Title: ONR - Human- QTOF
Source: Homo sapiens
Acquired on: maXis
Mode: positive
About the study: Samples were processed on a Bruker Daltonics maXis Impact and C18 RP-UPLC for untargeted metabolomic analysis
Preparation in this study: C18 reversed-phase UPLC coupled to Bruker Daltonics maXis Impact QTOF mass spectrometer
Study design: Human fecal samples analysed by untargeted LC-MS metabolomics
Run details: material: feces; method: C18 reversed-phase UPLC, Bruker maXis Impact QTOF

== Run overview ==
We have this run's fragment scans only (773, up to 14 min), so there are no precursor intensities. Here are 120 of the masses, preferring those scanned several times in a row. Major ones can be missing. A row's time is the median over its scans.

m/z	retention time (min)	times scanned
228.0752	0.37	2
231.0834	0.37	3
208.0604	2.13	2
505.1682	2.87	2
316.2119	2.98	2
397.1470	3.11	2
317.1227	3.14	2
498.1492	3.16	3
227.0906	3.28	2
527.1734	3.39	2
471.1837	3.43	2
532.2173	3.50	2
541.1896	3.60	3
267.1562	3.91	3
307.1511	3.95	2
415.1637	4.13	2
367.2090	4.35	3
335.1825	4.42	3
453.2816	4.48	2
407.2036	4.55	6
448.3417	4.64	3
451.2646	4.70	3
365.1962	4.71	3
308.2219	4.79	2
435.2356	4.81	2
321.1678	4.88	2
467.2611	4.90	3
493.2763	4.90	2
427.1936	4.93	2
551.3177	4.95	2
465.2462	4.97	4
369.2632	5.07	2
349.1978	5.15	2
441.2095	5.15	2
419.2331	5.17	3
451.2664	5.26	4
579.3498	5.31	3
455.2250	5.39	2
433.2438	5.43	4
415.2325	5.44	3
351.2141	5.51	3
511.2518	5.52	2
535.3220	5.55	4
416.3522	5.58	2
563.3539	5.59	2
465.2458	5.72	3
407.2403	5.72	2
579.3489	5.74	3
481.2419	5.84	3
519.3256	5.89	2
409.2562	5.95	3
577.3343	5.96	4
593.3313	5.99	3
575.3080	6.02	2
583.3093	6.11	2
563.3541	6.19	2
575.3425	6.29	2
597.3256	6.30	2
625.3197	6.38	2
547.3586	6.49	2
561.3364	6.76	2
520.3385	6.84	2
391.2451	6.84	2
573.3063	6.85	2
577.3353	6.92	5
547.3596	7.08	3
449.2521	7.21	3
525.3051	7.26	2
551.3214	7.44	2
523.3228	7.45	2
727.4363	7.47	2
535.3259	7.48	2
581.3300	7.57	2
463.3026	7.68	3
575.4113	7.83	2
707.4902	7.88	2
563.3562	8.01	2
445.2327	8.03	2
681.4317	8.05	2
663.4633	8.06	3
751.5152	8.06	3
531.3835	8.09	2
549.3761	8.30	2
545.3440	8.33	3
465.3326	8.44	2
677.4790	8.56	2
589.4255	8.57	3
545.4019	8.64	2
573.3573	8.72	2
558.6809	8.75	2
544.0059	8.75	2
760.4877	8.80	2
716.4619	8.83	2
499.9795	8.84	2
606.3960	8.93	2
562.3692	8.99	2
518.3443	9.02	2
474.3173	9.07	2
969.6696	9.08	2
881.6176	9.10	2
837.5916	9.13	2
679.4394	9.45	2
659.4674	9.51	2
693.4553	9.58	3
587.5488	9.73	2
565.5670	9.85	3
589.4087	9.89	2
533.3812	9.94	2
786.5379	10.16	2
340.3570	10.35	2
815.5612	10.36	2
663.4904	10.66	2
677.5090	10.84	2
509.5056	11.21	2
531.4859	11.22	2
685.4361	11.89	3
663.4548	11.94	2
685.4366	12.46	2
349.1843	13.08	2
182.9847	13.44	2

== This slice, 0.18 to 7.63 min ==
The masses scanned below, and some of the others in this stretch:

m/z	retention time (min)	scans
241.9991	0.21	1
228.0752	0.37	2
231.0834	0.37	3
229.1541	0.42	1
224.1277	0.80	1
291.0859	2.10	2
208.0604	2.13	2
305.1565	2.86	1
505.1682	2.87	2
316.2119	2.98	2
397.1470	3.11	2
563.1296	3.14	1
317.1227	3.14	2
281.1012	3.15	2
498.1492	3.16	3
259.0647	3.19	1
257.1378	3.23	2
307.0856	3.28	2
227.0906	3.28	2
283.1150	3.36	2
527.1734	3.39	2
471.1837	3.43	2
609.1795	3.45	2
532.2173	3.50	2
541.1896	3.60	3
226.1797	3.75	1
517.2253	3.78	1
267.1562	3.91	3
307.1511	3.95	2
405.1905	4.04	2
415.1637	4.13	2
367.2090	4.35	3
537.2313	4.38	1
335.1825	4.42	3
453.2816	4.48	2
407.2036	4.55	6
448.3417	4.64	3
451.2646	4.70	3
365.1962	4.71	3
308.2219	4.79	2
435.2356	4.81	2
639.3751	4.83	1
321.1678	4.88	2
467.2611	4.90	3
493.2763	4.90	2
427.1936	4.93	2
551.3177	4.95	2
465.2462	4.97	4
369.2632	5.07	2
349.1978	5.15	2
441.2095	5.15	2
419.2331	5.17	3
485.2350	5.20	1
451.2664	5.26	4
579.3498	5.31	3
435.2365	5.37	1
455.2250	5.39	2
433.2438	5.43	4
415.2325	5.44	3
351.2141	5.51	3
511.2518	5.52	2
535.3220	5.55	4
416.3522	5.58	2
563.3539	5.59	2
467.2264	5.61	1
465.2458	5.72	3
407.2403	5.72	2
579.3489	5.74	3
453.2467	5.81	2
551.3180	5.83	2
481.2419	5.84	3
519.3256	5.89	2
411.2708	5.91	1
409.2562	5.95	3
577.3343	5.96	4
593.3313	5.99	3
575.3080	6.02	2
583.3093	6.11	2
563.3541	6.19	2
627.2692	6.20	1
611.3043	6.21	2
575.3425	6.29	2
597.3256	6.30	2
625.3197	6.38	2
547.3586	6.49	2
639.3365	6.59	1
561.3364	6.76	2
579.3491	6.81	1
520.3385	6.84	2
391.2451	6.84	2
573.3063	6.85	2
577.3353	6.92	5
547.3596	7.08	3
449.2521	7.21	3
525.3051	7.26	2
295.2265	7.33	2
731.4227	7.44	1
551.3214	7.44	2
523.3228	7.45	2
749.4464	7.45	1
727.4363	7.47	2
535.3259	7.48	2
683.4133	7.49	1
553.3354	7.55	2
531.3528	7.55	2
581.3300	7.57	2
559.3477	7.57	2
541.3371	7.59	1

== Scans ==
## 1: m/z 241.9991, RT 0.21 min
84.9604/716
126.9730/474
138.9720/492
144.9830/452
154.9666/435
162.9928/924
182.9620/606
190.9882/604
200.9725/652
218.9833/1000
Likely inorganic or metal-containing ion.

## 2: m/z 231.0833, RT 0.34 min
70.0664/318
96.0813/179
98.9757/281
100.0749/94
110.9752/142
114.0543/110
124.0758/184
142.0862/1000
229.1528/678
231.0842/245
Low-mass fragments fit 124.0758 C7H10NO+, 114.0543 C5H8NO2+.

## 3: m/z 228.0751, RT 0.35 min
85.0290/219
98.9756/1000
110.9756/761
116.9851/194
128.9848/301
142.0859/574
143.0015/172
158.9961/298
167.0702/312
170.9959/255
Probably not a sample metabolite as such: calcium adduct ion, CaC5H18NO6+.

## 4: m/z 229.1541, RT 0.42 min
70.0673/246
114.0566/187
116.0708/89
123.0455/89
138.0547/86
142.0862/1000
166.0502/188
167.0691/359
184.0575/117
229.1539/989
Tentative composition C11H21N2O3+. A better scan would help confirm this.

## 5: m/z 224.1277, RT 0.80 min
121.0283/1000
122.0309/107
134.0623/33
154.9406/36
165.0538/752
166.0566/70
Likely formula C12H18NO3 ([M]+, ion C12H18NO3+).
Ranked candidates for C12H18NO3 [M]+:
- 4-Hydroxybenzoylcholine, C[N+](C)(C)CCOC(=O)c1ccc(O)cc1, p=0.31
- not listed, p=0.69
Peak formulas, by exact mass:
- 121.0283 C7H5O2+
- 165.0538 C9H9O3+

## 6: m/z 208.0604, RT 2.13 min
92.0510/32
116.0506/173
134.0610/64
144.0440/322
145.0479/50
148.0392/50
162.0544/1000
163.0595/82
Tentative composition C10H10NO4+. The call may need more than this one scan.
Ranked candidates for C10H9NO4 [M+H]+:
- 2-(7-hydroxy-2-oxo-1,3-dihydroindol-3-yl)acetic acid, O=C(O)CC1C(=O)Nc2c(O)cccc21, p=0.09
- 2-(6-hydroxy-2-oxo-1,3-dihydroindol-3-yl)acetic acid, O=C(O)CC1C(=O)Nc2cc(O)ccc21, p=0.03
- not listed, p=0.88
Peak formulas, by exact mass:
- 144.0440 C9H6NO+
- 148.0392 C8H6NO2+
- 162.0544 C9H8NO2+

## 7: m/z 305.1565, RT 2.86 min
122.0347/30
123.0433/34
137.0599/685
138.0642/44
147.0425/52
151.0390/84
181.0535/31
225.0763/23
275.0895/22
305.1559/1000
[M+Na]+ of C12H26O7, probably Hexaethylene glycol, OCCOCCOCCOCCOCCOCCO. This ion alone may not settle the call.
Peak formulas, by exact mass:
- 123.0433 C7H7O2+
- 137.0599 C8H9O2+
- 305.1559 C12H26NaO7+ (precursor)

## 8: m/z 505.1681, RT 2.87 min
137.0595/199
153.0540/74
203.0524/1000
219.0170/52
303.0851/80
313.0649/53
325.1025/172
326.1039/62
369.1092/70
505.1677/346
Tentatively Hovetrichoside A, COc1cc(C(CO)C(OC2OC(CO)C(O)C(O)C2O)c2ccc(O)c(OC)c2)ccc1O or a related isomer (C23H30O11, [M+Na]+). Class: Stilbenes.
Peak formulas, by exact mass:
- 137.0595 C8H9O2+
- 153.0540 C8H9O3+
- 203.0524 C6H12NaO6+
- 505.1677 C23H30NaO11+ (precursor)

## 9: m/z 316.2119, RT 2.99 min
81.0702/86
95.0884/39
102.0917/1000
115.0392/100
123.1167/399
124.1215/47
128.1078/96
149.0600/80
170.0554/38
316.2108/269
Likely formula C16H29NO5 ([M+H]+, ion C16H30NO5+). A better scan would help confirm this.
Peak formulas, by exact mass:
- 81.0702 C6H9+
- 102.0917 C5H12NO+
- 115.0392 C5H7O3+
- 123.1167 C9H15+
- 128.1078 C7H14NO+
- 149.0600 C9H9O2+
- 316.2108 C16H30NO5+ (precursor)

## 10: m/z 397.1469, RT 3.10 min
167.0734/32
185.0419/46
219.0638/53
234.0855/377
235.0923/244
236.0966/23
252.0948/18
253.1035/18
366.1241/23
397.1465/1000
Likely formula C17H26O9 ([M+Na]+, ion C17H26NaO9+). A better scan would help confirm this.
Ranked candidates for C17H26O9 [M+Na]+:
- Dihydrosyringin, COc1cc(CCCO)cc(OC)c1OC1OC(CO)C(O)C(O)C1O, p=0.37
- not listed, p=0.63
Peak formulas, by exact mass:
- 185.0419 C6H10NaO5+
- 219.0638 C10H12NaO4+
- 234.0855 C11H15NaO4+•
- 253.1035 C11H18NaO5+
- 397.1465 C17H26NaO9+ (precursor)

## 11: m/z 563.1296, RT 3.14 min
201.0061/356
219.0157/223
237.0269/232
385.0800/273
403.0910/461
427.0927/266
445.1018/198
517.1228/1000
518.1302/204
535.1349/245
Losses from the precursor: CO to 535.1349, CH2O2 to 517.1228.

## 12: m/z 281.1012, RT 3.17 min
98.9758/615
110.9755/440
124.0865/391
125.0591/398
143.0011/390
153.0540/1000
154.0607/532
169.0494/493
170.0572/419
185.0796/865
Likely formula C14H16O6 ([M+H]+, ion C14H17O6+).

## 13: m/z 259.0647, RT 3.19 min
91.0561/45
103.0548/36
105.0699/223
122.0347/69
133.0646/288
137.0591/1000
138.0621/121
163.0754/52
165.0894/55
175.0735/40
Ranked ion formulas (unconfirmed): C12H11N4OS+, score 0.68. If right, neutral C12H10N4OS, [M+H]+. Assuming C12H11N4OS+: assigned ions: 133.0646 C9H9O+, 122.0347 C5H4N3O+, 105.0699 C8H9+.

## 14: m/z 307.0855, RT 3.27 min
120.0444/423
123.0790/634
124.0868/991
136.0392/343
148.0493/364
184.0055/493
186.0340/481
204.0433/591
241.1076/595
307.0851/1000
[M+H]+ of C13H14N4O3S, probably Cc1cc(C)nc(NS(=O)(=O)c2ccc(NC=O)cc2)n1. Class: Benzene and substituted derivatives.
Ranked candidates for C13H14N4O3S [M+H]+:
- Cc1cc(C)nc(NS(=O)(=O)c2ccc(NC=O)cc2)n1, p=0.72
- not listed, p=0.28
Peak formulas, by exact mass:
- 120.0444 C7H6NO+ from *c1ccc(NC=O)cc1
- 123.0790 C6H9N3+•
- 124.0868 C6H10N3+ from *Nc1nc(C)cc(C)n1
- 136.0392 C7H6NO2+
- 184.0055 C7H6NO3S+ from *S(=O)(=O)c1ccc(NC=O)cc1
- 204.0433 C6H10N3O3S+
- 241.1076 C13H13N4O+
- 307.0851 C13H15N4O3S+ (precursor)

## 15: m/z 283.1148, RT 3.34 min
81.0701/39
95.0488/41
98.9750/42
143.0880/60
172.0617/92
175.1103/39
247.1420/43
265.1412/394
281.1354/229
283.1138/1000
Low-mass fragments fit 81.0701 C6H9+.

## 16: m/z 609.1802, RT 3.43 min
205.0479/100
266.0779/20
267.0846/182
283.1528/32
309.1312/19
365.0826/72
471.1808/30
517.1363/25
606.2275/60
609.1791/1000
Likely formula C26H34O15 ([M+Na]+, ion C26H34NaO15+).
Ranked candidates for C26H34O15 [M+Na]+:
- COc1cc(C(=O)OCC2OC(Oc3c(OC)cc(C(O)C(O)CO)cc3OC)C(O)C(O)C2O)cc(OC)c1O (in silico), p=0.12
- COc1cc(C(=O)OCC2OC(OC(CO)C(O)c3cc(OC)c(O)c(OC)c3)C(O)C(O)C2O)cc(OC)c1O, p=0.11
- not listed, p=0.77
Peak formulas, by exact mass:
- 205.0479 C9H10NaO4+
- 266.0779 C13H14O6+•
- 267.0846 C11H16NaO6+
- 309.1312 C14H22NaO6+
- 365.0826 C15H18NaO9+
- 517.1363 C25H25O12+
- 609.1791 C26H34NaO15+ (precursor)

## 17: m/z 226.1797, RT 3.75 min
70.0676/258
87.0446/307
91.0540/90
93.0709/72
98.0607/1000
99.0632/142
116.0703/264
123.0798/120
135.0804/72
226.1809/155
Likely formula C13H23NO2 ([M+H]+, ion C13H24NO2+).
Peak formulas, by exact mass:
- 87.0446 C4H7O2+
- 91.0540 C7H7+
- 98.0607 C5H8NO+
- 116.0703 C5H10NO2+
- 123.0798 C8H11O+
- 226.1809 C13H24NO2+ (precursor)

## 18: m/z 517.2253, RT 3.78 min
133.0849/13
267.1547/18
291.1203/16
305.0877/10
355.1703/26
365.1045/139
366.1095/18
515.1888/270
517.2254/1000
Likely formula C22H38O12 ([M+Na]+, ion C22H38NaO12+).

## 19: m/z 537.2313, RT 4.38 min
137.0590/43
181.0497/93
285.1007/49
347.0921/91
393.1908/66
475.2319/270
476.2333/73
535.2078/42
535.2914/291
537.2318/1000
Tentative composition C25H38NaO11+. A better scan would help confirm this.

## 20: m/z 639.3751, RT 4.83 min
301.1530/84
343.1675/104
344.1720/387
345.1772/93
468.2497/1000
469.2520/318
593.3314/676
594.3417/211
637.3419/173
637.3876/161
Likely formula C35H50N4O7 ([M+H]+, ion C35H51N4O7+). Class: Tetrapyrroles and derivatives.
Peak formulas, by exact mass:
- 301.1530 C17H21N2O3+
- 468.2497 C26H34N3O5+
- 593.3314 C33H45N4O6+

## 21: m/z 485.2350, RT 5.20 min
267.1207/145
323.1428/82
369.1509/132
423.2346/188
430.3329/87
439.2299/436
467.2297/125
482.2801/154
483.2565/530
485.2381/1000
Losses from the precursor: CH2O2 to 439.2299.

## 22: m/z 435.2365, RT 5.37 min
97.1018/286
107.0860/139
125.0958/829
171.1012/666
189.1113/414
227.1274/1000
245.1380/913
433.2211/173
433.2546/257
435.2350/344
Low-mass fragments fit 107.0860 C8H11+, 97.1018 C7H13+.

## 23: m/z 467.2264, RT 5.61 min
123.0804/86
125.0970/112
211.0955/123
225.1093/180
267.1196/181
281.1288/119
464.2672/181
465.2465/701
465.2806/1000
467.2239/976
Low-mass fragments fit 123.0804 C8H11O+.

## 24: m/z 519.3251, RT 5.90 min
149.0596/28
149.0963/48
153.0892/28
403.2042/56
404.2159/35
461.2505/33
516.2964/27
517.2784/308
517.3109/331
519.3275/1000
Low-mass fragments fit 149.0963 C10H13O+.

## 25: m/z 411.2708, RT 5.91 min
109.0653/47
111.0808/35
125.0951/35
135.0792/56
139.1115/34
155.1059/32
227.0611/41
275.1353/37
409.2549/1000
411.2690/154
Not annotated.

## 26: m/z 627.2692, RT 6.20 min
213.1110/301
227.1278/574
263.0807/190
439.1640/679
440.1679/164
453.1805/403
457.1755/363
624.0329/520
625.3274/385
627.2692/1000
No annotation.

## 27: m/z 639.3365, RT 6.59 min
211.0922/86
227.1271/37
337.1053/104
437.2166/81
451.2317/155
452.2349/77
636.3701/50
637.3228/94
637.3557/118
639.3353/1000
Tentative composition C31H52NaO12+. A better scan would help confirm this.

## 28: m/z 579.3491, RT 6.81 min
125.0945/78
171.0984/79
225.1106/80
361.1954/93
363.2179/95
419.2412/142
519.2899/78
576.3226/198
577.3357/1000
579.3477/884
Unknown.

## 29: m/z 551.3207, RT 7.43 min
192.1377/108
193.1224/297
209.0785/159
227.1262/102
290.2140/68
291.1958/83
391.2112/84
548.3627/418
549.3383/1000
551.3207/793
No annotation.

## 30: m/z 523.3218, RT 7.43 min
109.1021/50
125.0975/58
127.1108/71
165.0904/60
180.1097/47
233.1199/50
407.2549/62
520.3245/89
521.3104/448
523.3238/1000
No annotation.

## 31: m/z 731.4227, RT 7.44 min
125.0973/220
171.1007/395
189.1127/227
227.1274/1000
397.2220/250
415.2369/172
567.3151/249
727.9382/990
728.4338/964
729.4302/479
Unknown.

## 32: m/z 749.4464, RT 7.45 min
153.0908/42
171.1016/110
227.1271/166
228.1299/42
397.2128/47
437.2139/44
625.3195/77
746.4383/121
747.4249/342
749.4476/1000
Tentative composition C41H65O12+. A better scan would help confirm this.

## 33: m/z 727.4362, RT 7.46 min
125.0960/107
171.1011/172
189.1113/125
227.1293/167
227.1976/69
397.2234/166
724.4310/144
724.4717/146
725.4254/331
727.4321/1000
Low-mass fragments fit 125.0960 C8H13O+.

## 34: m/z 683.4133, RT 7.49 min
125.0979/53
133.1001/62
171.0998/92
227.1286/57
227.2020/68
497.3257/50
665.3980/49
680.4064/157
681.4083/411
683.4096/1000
No annotation.

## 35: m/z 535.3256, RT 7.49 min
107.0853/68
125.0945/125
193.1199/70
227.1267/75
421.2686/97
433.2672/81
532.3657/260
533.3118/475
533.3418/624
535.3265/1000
Tentative composition C30H47O8+.

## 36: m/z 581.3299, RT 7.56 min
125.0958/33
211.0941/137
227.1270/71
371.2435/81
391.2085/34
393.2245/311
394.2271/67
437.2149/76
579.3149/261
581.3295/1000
Tentative composition C29H50NaO10+.
Peak formulas, by exact mass:
- 125.0958 C8H13O+
- 211.0941 C9H16NaO4+
- 227.1270 C12H19O4+
- 371.2435 C20H35O6+
- 391.2085 C20H32NaO6+
- 393.2245 C20H34NaO6+
- 437.2149 C21H34NaO8+
- 581.3295 C29H50NaO10+ (precursor)

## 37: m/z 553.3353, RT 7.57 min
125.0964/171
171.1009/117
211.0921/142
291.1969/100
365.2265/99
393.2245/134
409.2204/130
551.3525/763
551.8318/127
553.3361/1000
Tentative composition C28H50NaO9+. A better scan would help confirm this.

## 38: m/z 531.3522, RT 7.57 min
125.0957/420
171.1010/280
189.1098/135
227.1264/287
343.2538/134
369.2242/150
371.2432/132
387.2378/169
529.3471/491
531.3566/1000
Unknown.

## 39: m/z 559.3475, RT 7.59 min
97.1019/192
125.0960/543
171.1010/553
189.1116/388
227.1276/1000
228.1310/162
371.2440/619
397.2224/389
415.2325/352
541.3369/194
Tentative composition C29H51O10+.
Peak formulas, by exact mass:
- 97.1019 C7H13+
- 125.0960 C8H13O+
- 171.1010 C9H15O3+
- 189.1116 C9H17O4+
- 227.1276 C12H19O4+
- 371.2440 C20H35O6+
- 397.2224 C21H33O7+
- 415.2325 C21H35O8+
- 541.3369 C29H49O9+

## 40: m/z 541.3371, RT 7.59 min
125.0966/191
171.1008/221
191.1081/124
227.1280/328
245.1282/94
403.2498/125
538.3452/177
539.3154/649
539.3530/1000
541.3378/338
Ion formula C29H49O9+; adduct and structure open. This ion alone may not settle the call. Much of the strong signal is not assigned to this ion.

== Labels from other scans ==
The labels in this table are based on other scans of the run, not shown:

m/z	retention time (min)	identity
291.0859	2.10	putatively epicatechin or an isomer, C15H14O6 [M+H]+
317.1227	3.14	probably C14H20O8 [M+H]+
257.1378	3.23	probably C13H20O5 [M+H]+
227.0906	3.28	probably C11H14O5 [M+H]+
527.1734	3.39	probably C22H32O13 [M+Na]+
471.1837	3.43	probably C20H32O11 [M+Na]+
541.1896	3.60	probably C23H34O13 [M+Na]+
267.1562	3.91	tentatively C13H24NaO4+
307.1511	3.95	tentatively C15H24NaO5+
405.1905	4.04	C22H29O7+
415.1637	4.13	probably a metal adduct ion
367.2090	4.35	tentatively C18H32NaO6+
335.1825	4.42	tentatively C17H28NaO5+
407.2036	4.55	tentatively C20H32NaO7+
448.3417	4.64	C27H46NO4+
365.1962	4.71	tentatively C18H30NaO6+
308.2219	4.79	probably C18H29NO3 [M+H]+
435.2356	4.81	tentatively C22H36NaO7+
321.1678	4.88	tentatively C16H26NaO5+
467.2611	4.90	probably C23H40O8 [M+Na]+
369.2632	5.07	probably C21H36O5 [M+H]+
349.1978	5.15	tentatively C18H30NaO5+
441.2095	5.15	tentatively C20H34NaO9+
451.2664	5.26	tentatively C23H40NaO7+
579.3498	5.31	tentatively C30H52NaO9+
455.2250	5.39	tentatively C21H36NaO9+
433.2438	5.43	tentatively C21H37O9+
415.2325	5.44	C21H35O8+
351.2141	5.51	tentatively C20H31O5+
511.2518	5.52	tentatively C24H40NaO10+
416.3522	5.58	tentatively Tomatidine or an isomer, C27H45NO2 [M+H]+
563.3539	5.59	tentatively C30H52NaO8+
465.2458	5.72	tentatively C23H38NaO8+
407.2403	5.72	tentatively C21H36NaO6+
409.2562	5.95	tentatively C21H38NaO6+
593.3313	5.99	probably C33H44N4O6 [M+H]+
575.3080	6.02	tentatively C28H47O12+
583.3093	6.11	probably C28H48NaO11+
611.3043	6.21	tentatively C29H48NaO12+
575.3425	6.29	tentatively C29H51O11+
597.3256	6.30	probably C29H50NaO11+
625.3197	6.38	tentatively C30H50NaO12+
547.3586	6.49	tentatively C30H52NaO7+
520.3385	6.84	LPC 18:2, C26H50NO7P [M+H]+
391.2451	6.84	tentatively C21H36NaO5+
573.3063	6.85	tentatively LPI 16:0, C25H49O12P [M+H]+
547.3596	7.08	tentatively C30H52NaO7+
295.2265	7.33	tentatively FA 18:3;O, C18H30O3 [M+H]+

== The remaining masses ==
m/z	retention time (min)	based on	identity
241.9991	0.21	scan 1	probably an inorganic or metal-containing ion
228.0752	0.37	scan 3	probably a calcium adduct ion
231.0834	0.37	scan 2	unassigned
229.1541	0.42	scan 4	tentatively C11H21N2O3+
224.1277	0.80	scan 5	probably C12H18NO3 [M]+
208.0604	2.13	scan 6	tentatively C10H10NO4+
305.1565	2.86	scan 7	likely Hexaethylene glycol, C12H26O7 [M+Na]+, usually a lab contaminant
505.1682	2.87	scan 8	tentatively Hovetrichoside A or an isomer, C23H30O11 [M+Na]+
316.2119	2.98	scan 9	probably C16H29NO5 [M+H]+
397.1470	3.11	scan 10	probably C17H26O9 [M+Na]+
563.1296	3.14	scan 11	unassigned
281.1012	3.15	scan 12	probably C14H16O6 [M+H]+
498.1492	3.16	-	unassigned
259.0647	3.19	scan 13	unassigned
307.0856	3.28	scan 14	likely Cc1cc(C)nc(NS(=O)(=O)c2ccc(NC=O)cc2)n1, C13H14N4O3S [M+H]+
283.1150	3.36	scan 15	unassigned
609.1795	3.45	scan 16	probably C26H34O15 [M+Na]+
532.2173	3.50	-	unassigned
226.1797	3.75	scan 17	probably C13H23NO2 [M+H]+
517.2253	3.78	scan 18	probably C22H38O12 [M+Na]+
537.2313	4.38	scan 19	tentatively C25H38NaO11+
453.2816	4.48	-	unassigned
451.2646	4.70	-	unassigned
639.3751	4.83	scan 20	probably C35H50N4O7 [M+H]+
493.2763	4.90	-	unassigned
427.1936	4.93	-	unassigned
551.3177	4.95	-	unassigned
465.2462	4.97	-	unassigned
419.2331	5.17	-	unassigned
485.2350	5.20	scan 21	unassigned
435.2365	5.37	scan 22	unassigned
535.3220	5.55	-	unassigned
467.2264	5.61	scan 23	unassigned
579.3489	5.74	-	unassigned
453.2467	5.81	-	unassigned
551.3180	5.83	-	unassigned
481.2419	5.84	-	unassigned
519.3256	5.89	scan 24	unassigned
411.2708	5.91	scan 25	unassigned
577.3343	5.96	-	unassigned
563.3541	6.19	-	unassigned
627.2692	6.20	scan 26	unassigned
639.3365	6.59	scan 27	tentatively C31H52NaO12+
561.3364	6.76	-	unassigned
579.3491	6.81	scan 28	unassigned
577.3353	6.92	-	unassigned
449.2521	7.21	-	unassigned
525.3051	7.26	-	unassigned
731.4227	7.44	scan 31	unassigned
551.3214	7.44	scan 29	unassigned
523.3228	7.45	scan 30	unassigned
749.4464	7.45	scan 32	tentatively C41H65O12+
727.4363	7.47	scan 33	unassigned
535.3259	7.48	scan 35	tentatively C30H47O8+
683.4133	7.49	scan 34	unassigned
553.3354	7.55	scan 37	tentatively C28H50NaO9+
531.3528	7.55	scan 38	unassigned
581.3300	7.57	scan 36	tentatively C29H50NaO10+
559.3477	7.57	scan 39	tentatively C29H51O10+
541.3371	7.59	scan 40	probably C29H49O9+ (the spectrum may be mixed)